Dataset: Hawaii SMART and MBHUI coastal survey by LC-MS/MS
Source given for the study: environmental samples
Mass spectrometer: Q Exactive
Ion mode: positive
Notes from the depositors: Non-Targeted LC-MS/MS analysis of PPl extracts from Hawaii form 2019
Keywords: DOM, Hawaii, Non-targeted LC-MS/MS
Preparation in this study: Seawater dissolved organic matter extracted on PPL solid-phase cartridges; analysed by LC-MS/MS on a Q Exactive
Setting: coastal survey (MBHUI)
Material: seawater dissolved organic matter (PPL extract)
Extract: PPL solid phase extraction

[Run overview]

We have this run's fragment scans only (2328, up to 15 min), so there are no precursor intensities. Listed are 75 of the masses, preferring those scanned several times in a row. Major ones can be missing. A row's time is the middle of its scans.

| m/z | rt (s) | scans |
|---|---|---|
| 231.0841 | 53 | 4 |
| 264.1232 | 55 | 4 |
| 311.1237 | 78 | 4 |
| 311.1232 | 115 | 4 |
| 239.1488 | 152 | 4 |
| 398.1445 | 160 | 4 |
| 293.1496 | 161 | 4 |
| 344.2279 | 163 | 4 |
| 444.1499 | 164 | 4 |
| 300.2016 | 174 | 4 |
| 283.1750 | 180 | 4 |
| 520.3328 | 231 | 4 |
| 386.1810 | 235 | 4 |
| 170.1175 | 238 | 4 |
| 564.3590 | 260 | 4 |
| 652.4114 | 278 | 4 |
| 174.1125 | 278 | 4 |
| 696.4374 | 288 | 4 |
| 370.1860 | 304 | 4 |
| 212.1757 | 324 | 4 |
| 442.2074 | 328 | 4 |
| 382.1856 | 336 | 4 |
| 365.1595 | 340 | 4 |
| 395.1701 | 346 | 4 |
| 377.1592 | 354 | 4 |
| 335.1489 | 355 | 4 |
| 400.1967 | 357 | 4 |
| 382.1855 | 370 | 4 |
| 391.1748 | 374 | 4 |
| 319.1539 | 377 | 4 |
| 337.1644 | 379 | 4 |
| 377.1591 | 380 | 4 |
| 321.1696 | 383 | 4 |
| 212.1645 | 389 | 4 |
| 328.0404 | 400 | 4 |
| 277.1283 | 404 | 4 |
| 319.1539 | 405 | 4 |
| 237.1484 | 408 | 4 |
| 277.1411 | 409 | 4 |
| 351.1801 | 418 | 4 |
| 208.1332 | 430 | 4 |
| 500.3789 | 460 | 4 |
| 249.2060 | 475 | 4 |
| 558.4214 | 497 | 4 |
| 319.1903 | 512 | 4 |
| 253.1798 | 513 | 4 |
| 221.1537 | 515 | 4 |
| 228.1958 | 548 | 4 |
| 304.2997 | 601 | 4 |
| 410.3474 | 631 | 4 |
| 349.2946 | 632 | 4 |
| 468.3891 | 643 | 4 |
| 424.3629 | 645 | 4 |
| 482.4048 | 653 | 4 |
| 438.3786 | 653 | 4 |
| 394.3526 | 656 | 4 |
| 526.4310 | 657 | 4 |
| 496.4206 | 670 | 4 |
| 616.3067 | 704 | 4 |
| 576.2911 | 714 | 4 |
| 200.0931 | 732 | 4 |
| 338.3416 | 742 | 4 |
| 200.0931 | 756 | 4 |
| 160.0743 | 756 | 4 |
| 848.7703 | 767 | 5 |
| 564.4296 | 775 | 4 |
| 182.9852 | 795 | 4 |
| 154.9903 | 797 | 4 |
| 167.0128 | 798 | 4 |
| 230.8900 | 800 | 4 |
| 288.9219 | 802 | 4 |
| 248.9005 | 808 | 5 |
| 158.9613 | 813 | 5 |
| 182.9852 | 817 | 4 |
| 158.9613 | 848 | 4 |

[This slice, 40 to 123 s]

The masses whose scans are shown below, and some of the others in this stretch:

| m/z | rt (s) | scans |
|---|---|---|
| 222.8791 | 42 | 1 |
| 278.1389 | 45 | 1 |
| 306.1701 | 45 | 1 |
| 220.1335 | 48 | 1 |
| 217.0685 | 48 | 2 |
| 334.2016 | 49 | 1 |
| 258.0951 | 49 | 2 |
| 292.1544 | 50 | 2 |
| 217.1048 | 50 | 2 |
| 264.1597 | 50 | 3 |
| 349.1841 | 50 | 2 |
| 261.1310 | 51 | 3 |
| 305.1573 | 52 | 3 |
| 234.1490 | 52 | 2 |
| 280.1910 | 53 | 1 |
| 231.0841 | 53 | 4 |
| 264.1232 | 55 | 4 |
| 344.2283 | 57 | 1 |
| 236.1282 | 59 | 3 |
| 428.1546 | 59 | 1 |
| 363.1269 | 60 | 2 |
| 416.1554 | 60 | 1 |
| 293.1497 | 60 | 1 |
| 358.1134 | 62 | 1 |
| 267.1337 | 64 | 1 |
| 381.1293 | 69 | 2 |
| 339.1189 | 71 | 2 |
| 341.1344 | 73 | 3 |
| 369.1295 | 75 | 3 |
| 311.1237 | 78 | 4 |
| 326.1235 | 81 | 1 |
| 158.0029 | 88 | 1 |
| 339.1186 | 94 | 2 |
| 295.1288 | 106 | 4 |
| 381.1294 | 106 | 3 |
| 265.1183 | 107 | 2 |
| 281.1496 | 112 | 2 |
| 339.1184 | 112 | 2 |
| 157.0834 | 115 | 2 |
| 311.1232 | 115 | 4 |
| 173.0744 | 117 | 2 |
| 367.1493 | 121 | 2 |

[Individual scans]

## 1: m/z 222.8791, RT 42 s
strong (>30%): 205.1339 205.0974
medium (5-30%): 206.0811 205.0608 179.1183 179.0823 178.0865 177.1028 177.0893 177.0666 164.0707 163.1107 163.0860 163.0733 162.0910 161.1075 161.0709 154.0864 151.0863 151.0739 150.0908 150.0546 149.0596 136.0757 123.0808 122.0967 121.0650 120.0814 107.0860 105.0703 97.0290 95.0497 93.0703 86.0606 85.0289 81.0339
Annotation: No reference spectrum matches. Formula: undetermined.

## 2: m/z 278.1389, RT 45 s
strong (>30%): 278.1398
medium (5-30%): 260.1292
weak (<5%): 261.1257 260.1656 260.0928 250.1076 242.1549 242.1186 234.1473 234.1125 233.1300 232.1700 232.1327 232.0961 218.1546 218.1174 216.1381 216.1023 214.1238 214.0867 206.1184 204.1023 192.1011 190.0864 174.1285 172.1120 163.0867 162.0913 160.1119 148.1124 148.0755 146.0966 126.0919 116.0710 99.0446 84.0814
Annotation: Likely formula C15H19NO4 ([M+H]+, ion C15H20NO4+).
Fragment ions: 84.0814: C5H10N+; 99.0446: C5H7O2+; 116.0710: C5H10NO2+; 126.0919: C7H12NO+; 146.0966: C10H12N+; 148.0755: C9H10NO+; 148.1124: C10H14N+; 160.1119: C11H14N+; 162.0913: C10H12NO+; 172.1120: C12H14N+; 174.1285: C12H16N+; 190.0864: C11H12NO2+ (C4H8O2 lost); 204.1023: C12H14NO2+ (C3H6O2 lost); 206.1184: C12H16NO2+ (C3H4O2 lost); 214.0867: C13H12NO2+; 214.1238: C14H16NO+ (CH2O2 + H2O lost); 216.1023: C13H14NO2+ (C2H6O2 lost); 216.1381: C14H18NO+ (CH2O3 lost); 218.1174: C13H16NO2+ (C2H4O2 lost); 234.1125: C13H16NO3+ (C2H4O lost); 242.1186: C15H16NO2+ (2 H2O lost); 250.1076: C13H16NO4+ (C2H4 lost); 260.1292: C15H18NO3+ (H2O lost); 278.1398: C15H20NO4+ precursor

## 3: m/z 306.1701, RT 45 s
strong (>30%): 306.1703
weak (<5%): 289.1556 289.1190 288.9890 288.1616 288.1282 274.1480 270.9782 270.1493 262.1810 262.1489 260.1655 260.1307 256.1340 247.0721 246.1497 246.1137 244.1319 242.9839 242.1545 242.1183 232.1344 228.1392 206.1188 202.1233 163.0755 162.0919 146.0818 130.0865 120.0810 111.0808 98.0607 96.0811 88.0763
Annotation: The ion is C17H24NO4+.
Fragment ions: 88.0763: C4H10NO+; 96.0811: C6H10N+; 98.0607: C5H8NO+; 111.0808: C7H11O+; 120.0810: C8H10N+; 130.0865: C6H12NO2+; 146.0818: C6H12NO3+; 162.0919: C10H12NO+; 163.0755: C10H11O2+; 202.1233: C13H16NO+; 206.1188: C12H16NO2+; 228.1392: C15H18NO+ (C2H6O3 lost); 232.1344: C14H18NO2+ (C3H6O2 lost); 242.1183: C15H16NO2+; 242.1545: C16H20NO+ (CH2O2 + H2O lost); 246.1137: C14H16NO3+ (C3H8O lost); 246.1497: C15H20NO2+ (C2H4O2 lost); 256.1340: C16H18NO2+; 260.1655: C16H22NO2+ (CH2O2 lost); 262.1810: C16H24NO2+ (CO2 lost); 270.1493: C17H20NO2+ (2 H2O lost); 306.1703: C17H24NO4+ precursor

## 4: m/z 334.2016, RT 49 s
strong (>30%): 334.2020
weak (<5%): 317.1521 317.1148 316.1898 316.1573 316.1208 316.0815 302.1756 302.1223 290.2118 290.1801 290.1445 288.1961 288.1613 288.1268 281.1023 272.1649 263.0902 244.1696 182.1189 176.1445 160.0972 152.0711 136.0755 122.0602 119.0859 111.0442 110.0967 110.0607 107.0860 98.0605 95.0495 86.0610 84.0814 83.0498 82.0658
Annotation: Tentative composition C19H28NO4+.
Fragment ions: 82.0658: C5H8N+; 83.0498: C5H7O+; 84.0814: C5H10N+; 86.0610: C4H8NO+; 95.0495: C6H7O+; 98.0605: C5H8NO+; 107.0860: C8H11+; 110.0607: C6H8NO+; 110.0967: C7H12N+; 111.0442: C6H7O2+; 119.0859: C9H11+; 122.0602: C7H8NO+; 136.0755: C8H10NO+; 152.0711: C8H10NO2+; 160.0972: C7H14NO3+; 176.1445: C12H18N+; 182.1189: C10H16NO2+; 244.1696: C16H22NO+ (C3H6O3 lost); 272.1649: C17H22NO2+ (C2H6O2 lost); 288.1613: C17H22NO3+ (C2H6O lost); 288.1961: C18H26NO2+ (CH2O2 lost); 290.2118: C18H28NO2+ (CO2 lost); 302.1756: C18H24NO3+ (CH4O lost); 334.2020: C19H28NO4+ precursor
Ranked candidates for C19H27NO4 [M+H]+: Drotebanol, COc1ccc2c(c1OC)C13CCN(C)C(C2)C1(O)CCC(O)C3 0.09; Methiosetin, CC(O)C1C(=O)C(=C(O)C2C(C)C=CC3CCCCC32)C(=O)N1C 0.03; something else 0.88

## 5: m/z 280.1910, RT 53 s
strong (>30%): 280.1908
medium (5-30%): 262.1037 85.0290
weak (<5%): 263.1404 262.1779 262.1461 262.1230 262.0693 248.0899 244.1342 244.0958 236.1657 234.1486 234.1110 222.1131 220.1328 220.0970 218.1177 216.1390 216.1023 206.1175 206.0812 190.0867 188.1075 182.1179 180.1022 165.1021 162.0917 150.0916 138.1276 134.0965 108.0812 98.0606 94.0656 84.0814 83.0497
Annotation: Tentative composition C16H26NO3+.

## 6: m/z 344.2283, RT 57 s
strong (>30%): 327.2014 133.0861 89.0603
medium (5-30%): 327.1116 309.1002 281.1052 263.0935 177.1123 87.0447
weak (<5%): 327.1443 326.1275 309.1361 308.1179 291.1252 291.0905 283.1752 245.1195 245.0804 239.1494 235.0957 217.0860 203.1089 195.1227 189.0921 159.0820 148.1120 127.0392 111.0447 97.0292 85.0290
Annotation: Likely heptaethylene glycol, OCCOCCOCCOCCOCCOCCOCCO or a close isomer (C14H30O8, [M+NH4]+).
Fragment ions: 87.0447: C4H7O2+; 89.0603: C4H9O2+; 133.0861: C6H13O3+; 177.1123: C8H17O4+; 239.1494: C10H23O6+
Ranked candidates for C14H30O8 [M+NH4]+: heptaethylene glycol, OCCOCCOCCOCCOCCOCCOCCO 0.15; something else 0.85

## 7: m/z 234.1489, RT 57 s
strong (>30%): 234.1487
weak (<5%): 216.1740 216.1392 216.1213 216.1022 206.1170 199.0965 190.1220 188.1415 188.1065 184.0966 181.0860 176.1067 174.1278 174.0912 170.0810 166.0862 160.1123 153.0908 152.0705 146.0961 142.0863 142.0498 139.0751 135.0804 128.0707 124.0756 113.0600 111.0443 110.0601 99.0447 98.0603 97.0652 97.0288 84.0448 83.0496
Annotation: Tentative composition C14H20NO2+. This scan alone may not settle the call.
Fragment ions: 83.0496: C5H7O+; 84.0448: C4H6NO+; 97.0288: C5H5O2+; 97.0652: C6H9O+; 98.0603: C5H8NO+; 99.0447: C5H7O2+; 110.0601: C6H8NO+; 111.0443: C6H7O2+; 113.0600: C6H9O2+; 124.0756: C7H10NO+; 128.0707: C6H10NO2+; 135.0804: C9H11O+ (C5H9NO lost); 139.0751: C8H11O2+ (C6H9N lost); 142.0863: C7H12NO2+ (C7H8 lost); 146.0961: C10H12N+ (C4H8O2 lost); 152.0705: C8H10NO2+ (C6H10 lost); 153.0908: C9H13O2+ (C5H7N lost); 160.1123: C11H14N+ (C3H6O2 lost); 166.0862: C9H12NO2+ (C5H8 lost); 174.0912: C11H12NO+ (C3H8O lost); 174.1278: C12H16N+ (C2H4O2 lost); 176.1067: C11H14NO+ (C3H6O lost); 216.1392: C14H18NO+ (H2O lost); 234.1487: C14H20NO2+ precursor

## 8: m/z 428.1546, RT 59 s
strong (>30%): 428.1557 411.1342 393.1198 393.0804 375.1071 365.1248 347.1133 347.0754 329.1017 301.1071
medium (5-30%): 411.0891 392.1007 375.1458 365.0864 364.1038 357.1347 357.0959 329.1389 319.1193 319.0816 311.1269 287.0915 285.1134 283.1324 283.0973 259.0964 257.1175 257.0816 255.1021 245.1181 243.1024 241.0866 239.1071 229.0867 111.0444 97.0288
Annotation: Likely formula C19H22O10 ([M+NH4]+, ion C19H26NO10+).
Fragment ions: 97.0288: C5H5O2+; 111.0444: C6H7O2+; 229.0867: C14H13O3+; 239.1071: C16H15O2+; 243.1024: C15H15O3+; 245.1181: C15H17O3+; 255.1021: C16H15O3+; 257.1175: C16H17O3+; 259.0964: C15H15O4+; 283.0973: C17H15O4+; 285.1134: C17H17O4+; 287.0915: C16H15O5+; 301.1071: C17H17O5+; 319.0816: C16H15O7+; 319.1193: C17H19O6+; 347.1133: C18H19O7+; 364.1038: C17H18NO8+; 365.1248: C18H21O8+ (CH5NO2 lost); 393.1198: C19H21O9+ (H2O + NH3 lost); 428.1557: C19H26NO10+ precursor

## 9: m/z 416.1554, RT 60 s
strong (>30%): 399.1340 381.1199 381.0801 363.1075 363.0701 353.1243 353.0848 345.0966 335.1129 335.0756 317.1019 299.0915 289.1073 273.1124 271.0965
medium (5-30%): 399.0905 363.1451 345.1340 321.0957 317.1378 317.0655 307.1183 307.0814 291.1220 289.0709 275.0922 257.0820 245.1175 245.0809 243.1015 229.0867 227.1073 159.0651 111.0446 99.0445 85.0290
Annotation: Likely formula C18H22O10 ([M+NH4]+, ion C18H26NO10+).

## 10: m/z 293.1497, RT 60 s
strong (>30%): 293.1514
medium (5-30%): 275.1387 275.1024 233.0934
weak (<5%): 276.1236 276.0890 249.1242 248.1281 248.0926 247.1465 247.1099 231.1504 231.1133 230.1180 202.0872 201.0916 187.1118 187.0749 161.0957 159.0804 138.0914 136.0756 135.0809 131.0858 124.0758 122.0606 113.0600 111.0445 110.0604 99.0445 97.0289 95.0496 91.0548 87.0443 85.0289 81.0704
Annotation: The ion is C15H21N2O4+.
Fragment ions: 81.0704: C6H9+; 85.0289: C4H5O2+; 87.0443: C4H7O2+; 91.0548: C7H7+; 95.0496: C6H7O+; 97.0289: C5H5O2+; 99.0445: C5H7O2+; 110.0604: C6H8NO+; 111.0445: C6H7O2+; 113.0600: C6H9O2+; 122.0606: C7H8NO+; 124.0758: C7H10NO+; 131.0858: C10H11+; 135.0809: C9H11O+; 136.0756: C8H10NO+; 138.0914: C8H12NO+; 159.0804: C11H11O+; 161.0957: C11H13O+; 187.1118: C13H15O+; 201.0916: C13H13O2+ (C2H8N2O2 lost); 202.0872: C12H12NO2+ (C3H9NO2 lost); 230.1180: C14H16NO2+ (CH5NO2 lost); 231.1133: C13H15N2O2+ (C2H6O2 lost); 231.1504: C14H19N2O+ (CH2O3 lost); 233.0934: C12H13N2O3+ (C3H8O lost); 248.0926: C13H14NO4+ (C2H7N lost); 248.1281: C14H18NO3+ (CH3NO lost); 249.1242: C13H17N2O3+ (C2H4O lost); 276.1236: C15H18NO4+ (NH3 lost); 293.1514: C15H21N2O4+ precursor

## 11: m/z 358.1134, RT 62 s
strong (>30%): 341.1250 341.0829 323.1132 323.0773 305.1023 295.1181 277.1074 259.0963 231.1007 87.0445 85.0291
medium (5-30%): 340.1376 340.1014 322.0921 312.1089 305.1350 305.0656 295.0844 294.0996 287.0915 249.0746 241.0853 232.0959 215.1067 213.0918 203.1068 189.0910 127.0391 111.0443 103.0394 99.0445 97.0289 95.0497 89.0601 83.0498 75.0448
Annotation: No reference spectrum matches. Formula: undetermined. Neutral losses: H2O + NH3 to 323.0773, CH2O2 to 312.1089. Low-mass fragments fit 127.0391 C6H7O3+, 111.0443 C6H7O2+, 103.0394 C4H7O3+, 99.0445 C5H7O2+, 97.0289 C5H5O2+, 95.0497 C6H7O+, 89.0601 C4H9O2+, 87.0445 C4H7O2+, 85.0291 C4H5O2+, 83.0498 C5H7O+, 75.0448 C3H7O2+.

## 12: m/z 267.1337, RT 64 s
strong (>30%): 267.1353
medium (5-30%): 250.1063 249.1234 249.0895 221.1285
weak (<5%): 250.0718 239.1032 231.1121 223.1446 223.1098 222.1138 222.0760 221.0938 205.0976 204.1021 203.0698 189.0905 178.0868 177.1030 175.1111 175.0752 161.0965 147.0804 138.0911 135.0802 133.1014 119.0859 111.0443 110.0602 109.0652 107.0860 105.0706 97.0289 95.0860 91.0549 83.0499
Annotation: Tentative composition C13H19N2O4+.
Fragment ions: 83.0499: C5H7O+; 91.0549: C7H7+; 95.0860: C7H11+; 97.0289: C5H5O2+; 105.0706: C8H9+; 107.0860: C8H11+; 109.0652: C7H9O+; 110.0602: C6H8NO+; 111.0443: C6H7O2+; 119.0859: C9H11+; 133.1014: C10H13+; 135.0802: C9H11O+; 138.0911: C8H12NO+; 147.0804: C10H11O+; 161.0965: C11H13O+; 175.0752: C11H11O2+ (C2H8N2O2 lost); 177.1030: C10H13N2O+ (C3H6O3 lost); 178.0868: C10H12NO2+ (C3H7NO2 lost); 204.1021: C12H14NO2+ (CH5NO2 lost); 205.0976: C11H13N2O2+ (C2H6O2 lost); 221.0938: C11H13N2O3+ (C2H6O lost); 221.1285: C12H17N2O2+ (CH2O2 lost); 222.0760: C11H12NO4+ (C2H7N lost); 222.1138: C12H16NO3+ (CH3NO lost); 223.1446: C12H19N2O2+ (CO2 lost); 239.1032: C11H15N2O4+ (C2H4 lost); 249.1234: C13H17N2O3+ (H2O lost); 267.1353: C13H19N2O4+ precursor

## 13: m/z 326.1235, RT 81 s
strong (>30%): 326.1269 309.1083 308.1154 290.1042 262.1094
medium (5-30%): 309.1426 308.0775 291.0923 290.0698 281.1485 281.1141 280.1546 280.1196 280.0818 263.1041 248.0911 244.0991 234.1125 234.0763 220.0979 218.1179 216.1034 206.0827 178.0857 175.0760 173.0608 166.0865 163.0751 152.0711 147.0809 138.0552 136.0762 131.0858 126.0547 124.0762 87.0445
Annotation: Likely formula C15H19NO7 ([M+H]+, ion C15H20NO7+).

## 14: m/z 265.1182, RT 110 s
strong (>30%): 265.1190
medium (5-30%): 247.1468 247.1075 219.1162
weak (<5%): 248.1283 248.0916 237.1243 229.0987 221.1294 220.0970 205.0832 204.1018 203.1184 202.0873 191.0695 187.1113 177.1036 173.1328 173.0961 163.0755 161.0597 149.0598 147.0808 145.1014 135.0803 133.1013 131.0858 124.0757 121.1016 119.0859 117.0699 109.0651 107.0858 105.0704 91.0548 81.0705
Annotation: The ion is C13H17N2O4+.
Fragment ions: 81.0705: C6H9+; 91.0548: C7H7+; 105.0704: C8H9+; 107.0858: C8H11+; 109.0651: C7H9O+; 117.0699: C9H9+; 119.0859: C9H11+; 121.1016: C9H13+; 124.0757: C7H10NO+; 131.0858: C10H11+; 133.1013: C10H13+; 135.0803: C9H11O+; 145.1014: C11H13+; 147.0808: C10H11O+; 149.0598: C9H9O2+; 161.0597: C10H9O2+; 163.0755: C10H11O2+; 173.0961: C12H13O+ (CH4N2O3 lost); 177.1036: C10H13N2O+ (C3H4O3 lost); 202.0873: C12H12NO2+ (CH5NO2 lost); 203.1184: C12H15N2O+ (CH2O3 lost); 204.1018: C12H14NO2+ (CH3NO2 lost); 220.0970: C12H14NO3+ (CH3NO lost); 221.1294: C12H17N2O2+ (CO2 lost); 229.0987: C13H13N2O2+ (2 H2O lost); 237.1243: C12H17N2O3+ (CO lost); 248.0916: C13H14NO4+ (NH3 lost); 265.1190: C13H17N2O4+ precursor

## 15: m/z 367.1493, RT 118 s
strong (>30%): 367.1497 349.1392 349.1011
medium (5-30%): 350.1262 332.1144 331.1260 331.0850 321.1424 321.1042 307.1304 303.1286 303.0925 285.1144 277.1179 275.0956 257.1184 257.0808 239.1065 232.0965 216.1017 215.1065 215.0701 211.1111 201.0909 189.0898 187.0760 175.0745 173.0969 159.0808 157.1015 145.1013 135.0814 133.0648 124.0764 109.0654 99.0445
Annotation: Tentative composition C17H23N2O7+. This scan alone may not settle the call.

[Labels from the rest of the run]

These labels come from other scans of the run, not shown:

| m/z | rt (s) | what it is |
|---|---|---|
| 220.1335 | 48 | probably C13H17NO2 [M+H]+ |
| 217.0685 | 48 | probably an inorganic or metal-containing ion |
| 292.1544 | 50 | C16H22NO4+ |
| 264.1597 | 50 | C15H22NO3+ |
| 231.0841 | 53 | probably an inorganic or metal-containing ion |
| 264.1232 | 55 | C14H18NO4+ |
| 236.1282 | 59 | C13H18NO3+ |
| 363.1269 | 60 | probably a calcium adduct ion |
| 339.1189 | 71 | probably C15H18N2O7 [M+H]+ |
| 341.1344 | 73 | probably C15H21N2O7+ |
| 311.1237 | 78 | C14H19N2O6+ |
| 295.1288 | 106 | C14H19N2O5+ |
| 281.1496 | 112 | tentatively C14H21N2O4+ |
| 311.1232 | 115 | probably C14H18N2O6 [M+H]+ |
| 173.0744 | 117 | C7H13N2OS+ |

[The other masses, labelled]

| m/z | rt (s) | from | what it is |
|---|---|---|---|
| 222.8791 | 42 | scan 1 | unassigned |
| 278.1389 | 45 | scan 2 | probably C15H19NO4 [M+H]+ |
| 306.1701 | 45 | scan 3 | C17H24NO4+ |
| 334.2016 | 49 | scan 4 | tentatively C19H28NO4+ |
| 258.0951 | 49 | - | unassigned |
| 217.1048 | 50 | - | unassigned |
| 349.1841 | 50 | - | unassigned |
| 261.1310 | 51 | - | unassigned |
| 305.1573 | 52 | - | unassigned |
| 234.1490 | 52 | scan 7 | tentatively C14H20NO2+ |
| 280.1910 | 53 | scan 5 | tentatively C16H26NO3+ |
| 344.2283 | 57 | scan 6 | likely heptaethylene glycol or an isomer, C14H30O8 [M+NH4]+, usually a lab contaminant |
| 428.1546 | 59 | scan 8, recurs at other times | probably C19H22O10 [M+NH4]+ (perhaps background, or a peak's tail) |
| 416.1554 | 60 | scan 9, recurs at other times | probably C18H22O10 [M+NH4]+ (perhaps background, or a peak's tail) |
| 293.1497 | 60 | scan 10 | C15H21N2O4+ |
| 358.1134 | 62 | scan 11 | unassigned |
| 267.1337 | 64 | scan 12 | tentatively C13H19N2O4+ |
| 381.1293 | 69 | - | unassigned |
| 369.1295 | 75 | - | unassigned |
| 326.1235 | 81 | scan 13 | probably C15H19NO7 [M+H]+ |
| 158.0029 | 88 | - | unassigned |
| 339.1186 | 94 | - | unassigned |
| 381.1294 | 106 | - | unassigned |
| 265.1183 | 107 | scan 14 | C13H17N2O4+ |
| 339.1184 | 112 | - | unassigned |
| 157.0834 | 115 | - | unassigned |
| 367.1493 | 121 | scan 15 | tentatively C17H23N2O7+ |